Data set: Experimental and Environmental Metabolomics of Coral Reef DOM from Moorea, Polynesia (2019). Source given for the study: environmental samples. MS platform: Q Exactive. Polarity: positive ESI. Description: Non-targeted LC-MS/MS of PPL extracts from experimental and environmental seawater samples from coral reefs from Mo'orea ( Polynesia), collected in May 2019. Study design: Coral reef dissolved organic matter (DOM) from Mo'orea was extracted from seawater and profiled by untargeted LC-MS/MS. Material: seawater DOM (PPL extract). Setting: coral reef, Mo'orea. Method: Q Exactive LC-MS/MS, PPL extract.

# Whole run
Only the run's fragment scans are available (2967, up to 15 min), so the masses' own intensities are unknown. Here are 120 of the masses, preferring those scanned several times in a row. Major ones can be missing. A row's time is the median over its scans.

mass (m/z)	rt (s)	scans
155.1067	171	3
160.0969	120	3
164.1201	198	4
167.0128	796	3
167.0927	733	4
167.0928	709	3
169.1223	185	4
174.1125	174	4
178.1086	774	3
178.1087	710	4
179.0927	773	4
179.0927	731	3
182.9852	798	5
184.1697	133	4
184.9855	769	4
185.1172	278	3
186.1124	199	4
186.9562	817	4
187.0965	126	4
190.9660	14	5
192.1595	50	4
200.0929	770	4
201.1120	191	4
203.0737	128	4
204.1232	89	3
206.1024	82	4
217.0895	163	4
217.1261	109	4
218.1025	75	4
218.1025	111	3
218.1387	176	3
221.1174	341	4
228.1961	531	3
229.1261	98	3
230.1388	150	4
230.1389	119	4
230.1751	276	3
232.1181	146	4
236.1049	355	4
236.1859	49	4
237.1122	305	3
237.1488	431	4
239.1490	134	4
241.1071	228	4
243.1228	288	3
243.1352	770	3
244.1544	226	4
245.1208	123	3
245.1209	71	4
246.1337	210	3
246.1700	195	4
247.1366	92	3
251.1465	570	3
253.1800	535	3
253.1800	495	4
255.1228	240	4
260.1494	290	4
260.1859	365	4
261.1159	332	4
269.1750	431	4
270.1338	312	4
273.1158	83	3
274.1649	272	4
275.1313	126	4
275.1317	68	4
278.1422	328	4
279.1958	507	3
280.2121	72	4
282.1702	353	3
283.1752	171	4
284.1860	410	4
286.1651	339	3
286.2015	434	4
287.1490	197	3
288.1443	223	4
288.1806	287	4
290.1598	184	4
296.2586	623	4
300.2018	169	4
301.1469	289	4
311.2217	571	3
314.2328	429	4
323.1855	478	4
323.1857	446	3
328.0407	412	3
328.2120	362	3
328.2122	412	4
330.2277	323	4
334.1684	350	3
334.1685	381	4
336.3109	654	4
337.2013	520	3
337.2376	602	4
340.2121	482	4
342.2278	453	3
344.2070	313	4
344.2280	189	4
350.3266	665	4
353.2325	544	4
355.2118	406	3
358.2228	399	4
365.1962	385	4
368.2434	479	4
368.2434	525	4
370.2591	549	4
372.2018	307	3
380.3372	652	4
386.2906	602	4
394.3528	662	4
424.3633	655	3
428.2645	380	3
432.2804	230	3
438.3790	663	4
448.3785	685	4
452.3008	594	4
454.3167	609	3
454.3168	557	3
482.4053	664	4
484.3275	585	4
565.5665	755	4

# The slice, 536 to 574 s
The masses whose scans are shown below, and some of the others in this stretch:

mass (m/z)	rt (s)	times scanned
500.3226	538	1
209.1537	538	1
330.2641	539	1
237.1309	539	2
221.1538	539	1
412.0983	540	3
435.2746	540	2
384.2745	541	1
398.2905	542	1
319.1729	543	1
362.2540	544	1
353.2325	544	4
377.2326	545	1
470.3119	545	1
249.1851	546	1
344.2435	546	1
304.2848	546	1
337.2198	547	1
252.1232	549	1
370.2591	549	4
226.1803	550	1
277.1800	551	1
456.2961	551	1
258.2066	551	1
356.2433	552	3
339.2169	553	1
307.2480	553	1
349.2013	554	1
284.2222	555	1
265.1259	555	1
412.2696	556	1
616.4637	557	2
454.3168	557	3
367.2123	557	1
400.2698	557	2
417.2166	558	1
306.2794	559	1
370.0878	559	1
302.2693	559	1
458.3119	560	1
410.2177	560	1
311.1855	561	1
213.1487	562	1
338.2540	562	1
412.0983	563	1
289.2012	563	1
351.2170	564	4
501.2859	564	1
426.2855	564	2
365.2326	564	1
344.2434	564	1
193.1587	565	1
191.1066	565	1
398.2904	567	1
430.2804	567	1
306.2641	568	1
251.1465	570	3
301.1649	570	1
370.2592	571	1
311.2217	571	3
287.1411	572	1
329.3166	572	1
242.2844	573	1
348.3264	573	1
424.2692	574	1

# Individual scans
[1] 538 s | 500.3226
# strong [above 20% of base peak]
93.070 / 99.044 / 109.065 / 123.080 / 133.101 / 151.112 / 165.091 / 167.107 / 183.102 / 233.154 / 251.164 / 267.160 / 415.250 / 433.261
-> C26H46NO8+; most likely C26H42O8 as [M+NH4]+. No structure assigned. Estimated probability 0.90.
Fragment ions: m/z 93.070 C7H9+; m/z 99.044 C5H7O2+; m/z 109.065 C7H9O+; m/z 151.112 C10H15O+; m/z 165.091 C10H13O2+; m/z 167.107 C10H15O2+; m/z 183.102 C10H15O3+; m/z 233.154 C15H21O2+; m/z 251.164 C15H23O3+; m/z 267.160 C15H23O4+

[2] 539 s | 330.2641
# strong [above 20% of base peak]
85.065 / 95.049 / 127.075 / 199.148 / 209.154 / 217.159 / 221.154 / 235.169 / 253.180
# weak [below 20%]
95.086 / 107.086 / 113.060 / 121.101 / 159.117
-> Tentative composition C18H36NO4+. Estimated probability 0.88.
Fragment ions: m/z 85.065 C5H9O+; m/z 95.049 C6H7O+; m/z 95.086 C7H11+; m/z 107.086 C8H11+; m/z 113.060 C6H9O2+; m/z 127.075 C7H11O2+; m/z 159.117 C12H15+; m/z 199.148 C15H19+; m/z 217.159 C15H21O+; m/z 235.169 C15H23O2+; m/z 253.180 C15H25O3+

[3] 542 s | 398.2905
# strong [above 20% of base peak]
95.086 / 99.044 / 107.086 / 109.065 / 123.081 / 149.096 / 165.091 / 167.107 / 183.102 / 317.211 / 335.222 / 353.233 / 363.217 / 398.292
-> C22H40NO5+; most likely C22H36O5 as [M+NH4]+. No structure assigned. Estimated probability 0.82.
Fragment ions: m/z 95.086 C7H11+; m/z 99.044 C5H7O2+; m/z 107.086 C8H11+; m/z 109.065 C7H9O+; m/z 165.091 C10H13O2+; m/z 167.107 C10H15O2+; m/z 183.102 C10H15O3+; m/z 317.211 C20H29O3+; m/z 335.222 C20H31O4+; m/z 353.233 C20H33O5+ loss of C2H7N; m/z 398.292 precursor

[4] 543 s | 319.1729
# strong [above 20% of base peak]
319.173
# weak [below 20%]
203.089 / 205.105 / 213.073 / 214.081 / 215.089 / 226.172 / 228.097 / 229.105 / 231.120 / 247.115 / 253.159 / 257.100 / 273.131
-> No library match. Tentative formulas, best first: C19H27O2S+, score 0.22. Neutral losses: C2H6O to 273.131.

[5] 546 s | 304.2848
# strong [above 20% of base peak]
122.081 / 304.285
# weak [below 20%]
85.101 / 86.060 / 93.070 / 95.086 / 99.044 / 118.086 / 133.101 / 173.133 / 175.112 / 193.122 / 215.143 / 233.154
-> Tentative composition C17H38NO3+. Estimated probability 0.59.
Fragment ions: m/z 85.101 C6H13+; m/z 86.060 C4H8NO+; m/z 93.070 C7H9+; m/z 95.086 C7H11+; m/z 99.044 C5H7O2+; m/z 118.086 C5H12NO2+; m/z 122.081 C4H12NO3+; m/z 304.285 precursor

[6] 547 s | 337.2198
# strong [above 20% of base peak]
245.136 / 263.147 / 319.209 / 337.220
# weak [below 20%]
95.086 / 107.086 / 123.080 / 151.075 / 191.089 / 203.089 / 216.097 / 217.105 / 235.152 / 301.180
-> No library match. Tentative formulas, best first: C20H33O2S+, score 0.86. Under C20H33O2S+: assigned ions: 319.209 C20H31OS+, 263.147 C16H23OS+, 235.152 C15H23S+, 191.089 C12H15S+, 151.075 C9H11O2+, 107.086 C8H11+, 95.086 C7H11+. Neutral losses: H2O to 319.209.

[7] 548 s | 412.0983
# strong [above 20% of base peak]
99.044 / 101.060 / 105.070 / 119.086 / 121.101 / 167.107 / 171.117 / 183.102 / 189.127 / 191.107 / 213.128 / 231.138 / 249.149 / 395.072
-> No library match. Tentative formulas, best first: C19H23ClNO5S+, score 0.28. Neutral losses: NH3 to 395.072. Small ions: 171.117 C13H15+, 167.107 C10H15O2+, 119.086 C9H11+, 105.070 C8H9+, 101.060 C5H9O2+, 99.044 C5H7O2+.

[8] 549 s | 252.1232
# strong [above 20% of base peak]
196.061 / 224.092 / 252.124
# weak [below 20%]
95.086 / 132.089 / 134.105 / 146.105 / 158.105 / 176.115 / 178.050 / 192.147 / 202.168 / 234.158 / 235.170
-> [M+H]+ of C13H17NO4, probably CCOC(=O)c1cc(C(=O)OCC)c(C)nc1C. Estimated probability 0.71. Likely class: Pyridines and derivatives.
Ranked candidates for C13H17NO4 [M+H]+: CCOC(=O)c1cc(C(=O)OCC)c(C)nc1C: 0.71; diethyl 2-ethylpyridine-3,5-dicarboxylate, CCOC(=O)c1cnc(CC)c(C(=O)OCC)c1: 0.08; other: 0.21
Fragment ions: m/z 196.061 C9H10NO4+ loss of C4H8; m/z 224.092 C11H14NO4+ loss of C2H4; m/z 252.124 precursor

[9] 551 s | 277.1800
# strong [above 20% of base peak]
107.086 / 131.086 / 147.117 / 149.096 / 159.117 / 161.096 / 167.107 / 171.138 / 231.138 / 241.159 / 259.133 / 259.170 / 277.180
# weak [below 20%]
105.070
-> The ion is C17H25O3+. This scan alone may not settle the call. Estimated probability 0.98.
Fragment ions: m/z 105.070 C8H9+; m/z 107.086 C8H11+; m/z 131.086 C10H11+; m/z 147.117 C11H15+; m/z 159.117 C12H15+; m/z 161.096 C11H13O+; m/z 167.107 C10H15O2+; m/z 171.138 C10H19O2+; m/z 231.138 C15H19O2+ loss of C2H6O; m/z 241.159 C17H21O+ loss of 2 H2O; m/z 259.170 C17H23O2+ loss of H2O; m/z 277.180 precursor

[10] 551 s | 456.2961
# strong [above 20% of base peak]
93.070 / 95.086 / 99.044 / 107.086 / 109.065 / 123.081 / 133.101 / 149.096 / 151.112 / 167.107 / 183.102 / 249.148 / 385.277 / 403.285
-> C24H42NO7+; most likely C24H38O7 as [M+NH4]+. No structure assigned. Estimated probability 0.88.
Fragment ions: m/z 93.070 C7H9+; m/z 95.086 C7H11+; m/z 99.044 C5H7O2+; m/z 107.086 C8H11+; m/z 109.065 C7H9O+; m/z 151.112 C10H15O+; m/z 167.107 C10H15O2+; m/z 183.102 C10H15O3+; m/z 249.148 C15H21O3+

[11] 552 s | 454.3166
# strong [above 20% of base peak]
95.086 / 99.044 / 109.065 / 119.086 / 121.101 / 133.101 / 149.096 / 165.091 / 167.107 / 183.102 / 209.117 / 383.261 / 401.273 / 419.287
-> C25H44NO6+; most likely C25H40O6 as [M+NH4]+. No structure assigned. Estimated probability 0.87.
Fragment ions: m/z 95.086 C7H11+; m/z 99.044 C5H7O2+; m/z 109.065 C7H9O+; m/z 119.086 C9H11+; m/z 165.091 C10H13O2+; m/z 167.107 C10H15O2+; m/z 183.102 C10H15O3+; m/z 209.117 C12H17O3+

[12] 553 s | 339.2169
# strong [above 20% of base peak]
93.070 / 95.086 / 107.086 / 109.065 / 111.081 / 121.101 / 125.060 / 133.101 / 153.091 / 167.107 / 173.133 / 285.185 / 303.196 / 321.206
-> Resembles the [M+H-H2O]+ spectrum of FA 18:2;O3 (m/z 311.2217); the precursor differs by +CO. (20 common, 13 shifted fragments) Ion formula C19H31O5+. The scaffold is a hypothesis.
Fragment ions: m/z 93.070 C7H9+; m/z 95.086 C7H11+; m/z 107.086 C8H11+; m/z 109.065 C7H9O+; m/z 111.081 C7H11O+; m/z 125.060 C7H9O2+; m/z 153.091 C9H13O2+; m/z 173.133 C13H17+; m/z 285.185 C19H25O2+ loss of 3 H2O; m/z 303.196 C19H27O3+ loss of 2 H2O; m/z 321.206 C19H29O4+ loss of H2O

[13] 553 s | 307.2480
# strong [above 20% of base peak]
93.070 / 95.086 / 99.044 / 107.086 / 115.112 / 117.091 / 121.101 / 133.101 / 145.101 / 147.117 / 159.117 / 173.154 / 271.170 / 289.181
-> C16H35O5+; most likely C16H34O5 as [M+H]+. No structure assigned. This scan alone may not settle the call. Estimated probability 0.91.
Ranked candidates for C16H34O5 [M+H]+: CCCCOCC(C)OCC(C)OCC(C)OCC(C)O: 0.08; 2-[2-[2-(2-butoxypropoxy)propoxy]propoxy]propan-1-ol, CCCCOC(C)COC(C)COC(C)COC(C)CO: 0.03; other: 0.89
Fragment ions: m/z 93.070 C7H9+; m/z 95.086 C7H11+; m/z 99.044 C5H7O2+; m/z 107.086 C8H11+; m/z 115.112 C7H15O+; m/z 117.091 C6H13O2+; m/z 147.117 C11H15+; m/z 159.117 C12H15+; m/z 173.154 C10H21O2+

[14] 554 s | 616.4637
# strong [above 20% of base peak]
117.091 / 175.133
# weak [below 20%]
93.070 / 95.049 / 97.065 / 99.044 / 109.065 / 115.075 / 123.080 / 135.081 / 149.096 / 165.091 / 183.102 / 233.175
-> [M+NH4]+ of C30H62O11; best candidate, uncertain: PPG (10), CC(O)COC(C)COC(C)COC(C)COC(C)COC(C)COC(C)COC(C)COC(C)COC(C)CO. Estimated probability 0.66.
Ranked candidates for C30H62O11 [M+NH4]+: PPG (10), CC(O)COC(C)COC(C)COC(C)COC(C)COC(C)COC(C)COC(C)COC(C)COC(C)CO: 0.66; CC(O)COC(C)COC(C)COC(C)COC(C)COCC(C)OCC(C)OCC(C)OCC(C)OCC(C)O: 0.07; other: 0.27
Fragment ions: m/z 93.070 C7H9+; m/z 95.049 C6H7O+; m/z 97.065 C6H9O+; m/z 99.044 C5H7O2+; m/z 109.065 C7H9O+; m/z 115.075 C6H11O2+; m/z 117.091 C6H13O2+; m/z 165.091 C10H13O2+; m/z 175.133 C9H19O3+; m/z 183.102 C10H15O3+; m/z 233.175 C12H25O4+

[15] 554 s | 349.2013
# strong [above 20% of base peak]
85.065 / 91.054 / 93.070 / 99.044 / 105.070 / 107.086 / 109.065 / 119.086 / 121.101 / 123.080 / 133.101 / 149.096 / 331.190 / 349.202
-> The ion is C20H29O5+. This scan alone may not settle the call. Estimated probability 0.97.
Fragment ions: m/z 85.065 C5H9O+; m/z 91.054 C7H7+; m/z 93.070 C7H9+; m/z 99.044 C5H7O2+; m/z 105.070 C8H9+; m/z 107.086 C8H11+; m/z 109.065 C7H9O+; m/z 119.086 C9H11+; m/z 331.190 C20H27O4+ loss of H2O; m/z 349.202 precursor

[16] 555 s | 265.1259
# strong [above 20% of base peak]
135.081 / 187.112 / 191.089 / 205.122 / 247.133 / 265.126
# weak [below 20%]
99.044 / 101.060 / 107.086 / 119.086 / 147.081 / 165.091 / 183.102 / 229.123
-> Tentative composition C15H21O2S+. Estimated probability 0.73.
Fragment ions: m/z 99.044 C5H7O2+; m/z 101.060 C5H9O2+; m/z 107.086 C8H11+; m/z 119.086 C9H11+; m/z 147.081 C10H11O+; m/z 165.091 C10H13O2+; m/z 187.112 C13H15O+ loss of C2H6OS; m/z 191.089 C12H15S+ loss of C3H6O2; m/z 205.122 C13H17O2+ loss of C2H4S; m/z 229.123 C15H17O2+; m/z 265.126 precursor

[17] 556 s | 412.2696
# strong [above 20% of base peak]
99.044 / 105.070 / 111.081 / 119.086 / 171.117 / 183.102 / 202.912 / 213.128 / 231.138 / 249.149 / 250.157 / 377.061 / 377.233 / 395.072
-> C22H38NO6+; most likely C22H34O6 as [M+NH4]+. No structure assigned. Estimated probability 0.89.
Fragment ions: m/z 99.044 C5H7O2+; m/z 105.070 C8H9+; m/z 111.081 C7H11O+; m/z 119.086 C9H11+; m/z 171.117 C13H15+; m/z 183.102 C10H15O3+; m/z 213.128 C15H17O+; m/z 249.149 C15H21O3+; m/z 250.157 C15H22O3+•; m/z 377.233 C22H33O5+ loss of H2O + NH3

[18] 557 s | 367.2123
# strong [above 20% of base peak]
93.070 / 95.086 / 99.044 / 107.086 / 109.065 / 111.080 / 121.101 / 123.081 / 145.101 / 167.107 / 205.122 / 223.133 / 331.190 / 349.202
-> C20H31O6+; most likely C20H30O6 as [M+H]+. No structure assigned. Estimated probability 0.79.
Fragment ions: m/z 93.070 C7H9+; m/z 95.086 C7H11+; m/z 99.044 C5H7O2+; m/z 107.086 C8H11+; m/z 109.065 C7H9O+; m/z 111.080 C7H11O+; m/z 167.107 C10H15O2+; m/z 205.122 C13H17O2+; m/z 223.133 C13H19O3+; m/z 331.190 C20H27O4+ loss of 2 H2O; m/z 349.202 C20H29O5+ loss of H2O

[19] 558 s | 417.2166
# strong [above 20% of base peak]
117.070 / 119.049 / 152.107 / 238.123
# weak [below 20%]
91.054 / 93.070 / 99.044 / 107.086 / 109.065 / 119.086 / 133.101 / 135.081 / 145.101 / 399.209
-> Tentative composition C26H29N2O3+. This scan alone may not settle the call. Estimated probability 0.74.
Ranked candidates for C26H28N2O3 [M+H]+: Cc1ccc(C(=O)NC(Cc2ccccc2)C(=O)NC(CO)Cc2ccccc2)cc1: 0.15; Cc1cccc(C(=O)NC(Cc2ccccc2)C(=O)NC(CO)Cc2ccccc2)c1: 0.12; other: 0.73
Fragment ions: m/z 91.054 C7H7+; m/z 93.070 C7H9+; m/z 99.044 C5H7O2+; m/z 107.086 C8H11+; m/z 109.065 C7H9O+; m/z 117.070 C9H9+; m/z 119.049 C8H7O+; m/z 119.086 C9H11+; m/z 152.107 C9H14NO+; m/z 238.123 C16H16NO+

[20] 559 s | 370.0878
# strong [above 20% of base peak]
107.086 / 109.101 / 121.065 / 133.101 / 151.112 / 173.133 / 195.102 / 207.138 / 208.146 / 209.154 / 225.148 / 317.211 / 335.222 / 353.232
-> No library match. No formula scored well. Small ions: 151.112 C10H15O+, 121.065 C8H9O+, 109.101 C8H13+, 107.086 C8H11+.

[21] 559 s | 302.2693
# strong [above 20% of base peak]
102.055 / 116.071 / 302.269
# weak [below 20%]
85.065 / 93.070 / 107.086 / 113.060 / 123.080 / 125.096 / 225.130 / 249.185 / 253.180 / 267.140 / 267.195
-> Likely CCCCCCCCCCCCCNC(C(=O)O)C(C)O or a close isomer (C17H35NO3, [M+H]+). Estimated probability 0.74.
Fragment ions: m/z 85.065 C5H9O+; m/z 93.070 C7H9+; m/z 102.055 C4H8NO2+; m/z 107.086 C8H11+; m/z 113.060 C6H9O2+; m/z 116.071 C5H10NO2+; m/z 125.096 C8H13O+; m/z 302.269 precursor

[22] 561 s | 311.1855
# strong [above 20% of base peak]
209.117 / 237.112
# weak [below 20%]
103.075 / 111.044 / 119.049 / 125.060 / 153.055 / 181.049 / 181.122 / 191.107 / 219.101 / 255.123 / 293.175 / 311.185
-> Tentative composition C17H27O5+. Estimated probability 0.83.
Fragment ions: m/z 111.044 C6H7O2+; m/z 153.055 C8H9O3+; m/z 181.049 C9H9O4+; m/z 191.107 C12H15O2+; m/z 209.117 C12H17O3+; m/z 237.112 C13H17O4+ loss of C4H10O; m/z 255.123 C13H19O5+ loss of C4H8; m/z 293.175 C17H25O4+ loss of H2O; m/z 311.185 precursor

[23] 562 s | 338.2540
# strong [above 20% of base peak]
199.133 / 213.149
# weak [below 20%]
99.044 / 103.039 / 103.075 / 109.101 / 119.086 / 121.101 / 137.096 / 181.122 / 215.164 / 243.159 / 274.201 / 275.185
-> C16H36NO6+; most likely C16H32O6 as [M+NH4]+. No structure assigned. Some main peaks are unassigned, so the spectrum may be mixed.

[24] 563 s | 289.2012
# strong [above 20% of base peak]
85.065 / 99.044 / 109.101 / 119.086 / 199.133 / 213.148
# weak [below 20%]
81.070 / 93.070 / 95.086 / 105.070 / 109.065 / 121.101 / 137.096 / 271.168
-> C15H29O5+; most likely C15H28O5 as [M+H]+. No structure assigned. Estimated probability 0.85.
Fragment ions: m/z 81.070 C6H9+; m/z 85.065 C5H9O+; m/z 93.070 C7H9+; m/z 95.086 C7H11+; m/z 99.044 C5H7O2+; m/z 105.070 C8H9+; m/z 109.065 C7H9O+; m/z 109.101 C8H13+; m/z 119.086 C9H11+; m/z 137.096 C9H13O+; m/z 199.133 C11H19O3+ loss of C4H10O2; m/z 213.148 C12H21O3+ loss of C3H8O2

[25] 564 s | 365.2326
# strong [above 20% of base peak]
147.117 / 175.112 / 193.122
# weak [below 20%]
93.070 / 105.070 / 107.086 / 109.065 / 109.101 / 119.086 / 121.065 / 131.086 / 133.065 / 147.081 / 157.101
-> The ion is C21H33O5+. Estimated probability 0.99.
Fragment ions: m/z 93.070 C7H9+; m/z 105.070 C8H9+; m/z 107.086 C8H11+; m/z 109.065 C7H9O+; m/z 109.101 C8H13+; m/z 119.086 C9H11+; m/z 121.065 C8H9O+; m/z 131.086 C10H11+; m/z 133.065 C9H9O+; m/z 147.081 C10H11O+; m/z 147.117 C11H15+; m/z 157.101 C12H13+; m/z 175.112 C12H15O+; m/z 193.122 C12H17O2+

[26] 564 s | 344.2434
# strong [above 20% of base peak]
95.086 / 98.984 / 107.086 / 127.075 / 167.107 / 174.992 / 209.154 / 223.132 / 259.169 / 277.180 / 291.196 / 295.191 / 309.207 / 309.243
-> Tentative composition C18H34NO5+. Estimated probability 0.53.
Fragment ions: m/z 95.086 C7H11+; m/z 107.086 C8H11+; m/z 127.075 C7H11O2+; m/z 167.107 C10H15O2+; m/z 209.154 C13H21O2+; m/z 259.169 C17H23O2+; m/z 277.180 C17H25O3+; m/z 291.196 C18H27O3+ loss of 2 H2O + NH3; m/z 295.191 C17H27O4+; m/z 309.207 C18H29O4+ loss of H2O + NH3

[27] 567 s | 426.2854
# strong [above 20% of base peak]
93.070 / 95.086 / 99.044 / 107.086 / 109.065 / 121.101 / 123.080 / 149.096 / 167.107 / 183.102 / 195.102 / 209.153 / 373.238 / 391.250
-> C23H40NO6+; most likely C23H36O6 as [M+NH4]+. No structure assigned. Estimated probability 0.89.
Fragment ions: m/z 93.070 C7H9+; m/z 95.086 C7H11+; m/z 99.044 C5H7O2+; m/z 107.086 C8H11+; m/z 109.065 C7H9O+; m/z 167.107 C10H15O2+; m/z 183.102 C10H15O3+; m/z 195.102 C11H15O3+; m/z 209.153 C13H21O2+; m/z 373.238 C23H33O4+ loss of 2 H2O + NH3

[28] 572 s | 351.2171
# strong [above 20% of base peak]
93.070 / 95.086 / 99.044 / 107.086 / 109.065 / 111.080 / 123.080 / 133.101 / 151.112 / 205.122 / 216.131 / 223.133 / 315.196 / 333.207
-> The ion is C20H31O5+. Estimated probability 1.00.
Fragment ions: m/z 93.070 C7H9+; m/z 95.086 C7H11+; m/z 99.044 C5H7O2+; m/z 107.086 C8H11+; m/z 109.065 C7H9O+; m/z 111.080 C7H11O+; m/z 151.112 C10H15O+; m/z 205.122 C13H17O2+; m/z 223.133 C13H19O3+; m/z 315.196 C20H27O3+ loss of 2 H2O; m/z 333.207 C20H29O4+ loss of H2O

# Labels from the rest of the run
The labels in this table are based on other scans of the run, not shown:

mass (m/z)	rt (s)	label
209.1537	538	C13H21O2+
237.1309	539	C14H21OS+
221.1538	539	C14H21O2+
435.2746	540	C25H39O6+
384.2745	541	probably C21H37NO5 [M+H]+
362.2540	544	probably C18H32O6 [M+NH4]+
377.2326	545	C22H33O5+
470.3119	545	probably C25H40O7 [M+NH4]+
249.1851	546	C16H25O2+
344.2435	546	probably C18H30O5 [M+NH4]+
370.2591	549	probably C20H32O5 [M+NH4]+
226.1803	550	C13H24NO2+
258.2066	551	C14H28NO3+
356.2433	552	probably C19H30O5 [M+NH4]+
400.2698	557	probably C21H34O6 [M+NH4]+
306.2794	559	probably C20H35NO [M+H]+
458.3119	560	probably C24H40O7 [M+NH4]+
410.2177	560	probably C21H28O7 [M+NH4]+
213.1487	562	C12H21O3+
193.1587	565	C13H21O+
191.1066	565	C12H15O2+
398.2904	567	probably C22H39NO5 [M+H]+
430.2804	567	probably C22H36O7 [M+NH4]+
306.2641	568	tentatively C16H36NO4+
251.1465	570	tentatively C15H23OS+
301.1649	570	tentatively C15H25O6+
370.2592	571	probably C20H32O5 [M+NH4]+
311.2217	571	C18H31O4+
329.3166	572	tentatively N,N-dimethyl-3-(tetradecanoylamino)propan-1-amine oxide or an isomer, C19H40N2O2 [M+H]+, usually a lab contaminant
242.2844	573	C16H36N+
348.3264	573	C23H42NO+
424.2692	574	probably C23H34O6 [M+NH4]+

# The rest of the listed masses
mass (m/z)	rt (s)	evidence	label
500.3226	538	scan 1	probably C26H42O8 [M+NH4]+
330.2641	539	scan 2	tentatively C18H36NO4+
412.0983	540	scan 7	unassigned
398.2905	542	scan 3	probably C22H36O5 [M+NH4]+
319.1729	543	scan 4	unassigned
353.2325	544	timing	probably [M+H]+ of the molecule that gives 370.2591 (C20H32O5)
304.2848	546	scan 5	tentatively C17H38NO3+
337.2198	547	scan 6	unassigned
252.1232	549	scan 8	likely CCOC(=O)c1cc(C(=O)OCC)c(C)nc1C, C13H17NO4 [M+H]+
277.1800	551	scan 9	probably C17H25O3+
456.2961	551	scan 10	probably C24H38O7 [M+NH4]+
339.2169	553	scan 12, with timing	probably [M+H]+ of the molecule that gives 356.2433 (C19H30O5)
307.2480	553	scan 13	probably C16H34O5 [M+H]+
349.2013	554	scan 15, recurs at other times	probably C20H29O5+ (perhaps background, or a peak's tail)
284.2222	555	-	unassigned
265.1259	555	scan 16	tentatively C15H21O2S+
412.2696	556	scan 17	probably C22H34O6 [M+NH4]+
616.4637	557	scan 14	tentatively PPG (10), C30H62O11 [M+NH4]+, usually a lab contaminant
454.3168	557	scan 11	probably C25H40O6 [M+NH4]+
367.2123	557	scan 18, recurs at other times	probably C20H30O6 [M+H]+ (perhaps background, or a peak's tail)
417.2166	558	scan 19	tentatively C26H29N2O3+
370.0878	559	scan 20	unassigned
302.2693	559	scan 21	likely CCCCCCCCCCCCCNC(C(=O)O)C(C)O or an isomer, C17H35NO3 [M+H]+
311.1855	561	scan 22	tentatively C17H27O5+
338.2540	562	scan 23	probably C16H32O6 [M+NH4]+ (the spectrum may be mixed)
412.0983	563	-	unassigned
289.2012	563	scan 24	probably C15H28O5 [M+H]+
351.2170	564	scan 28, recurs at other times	C20H31O5+ (perhaps background, or a peak's tail)
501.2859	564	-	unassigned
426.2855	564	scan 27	probably C23H36O6 [M+NH4]+
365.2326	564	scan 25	C21H33O5+
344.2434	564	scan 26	tentatively C18H34NO5+
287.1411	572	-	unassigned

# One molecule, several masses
- At 549 s, 2 masses probably come from one molecule, C20H32O5: 370.2591 [M+NH4]+ and 353.2325 [M+H]+.
- At 552 s, 2 masses probably come from one molecule, C19H30O5: 356.2433 [M+NH4]+ and 339.2169 [M+H]+.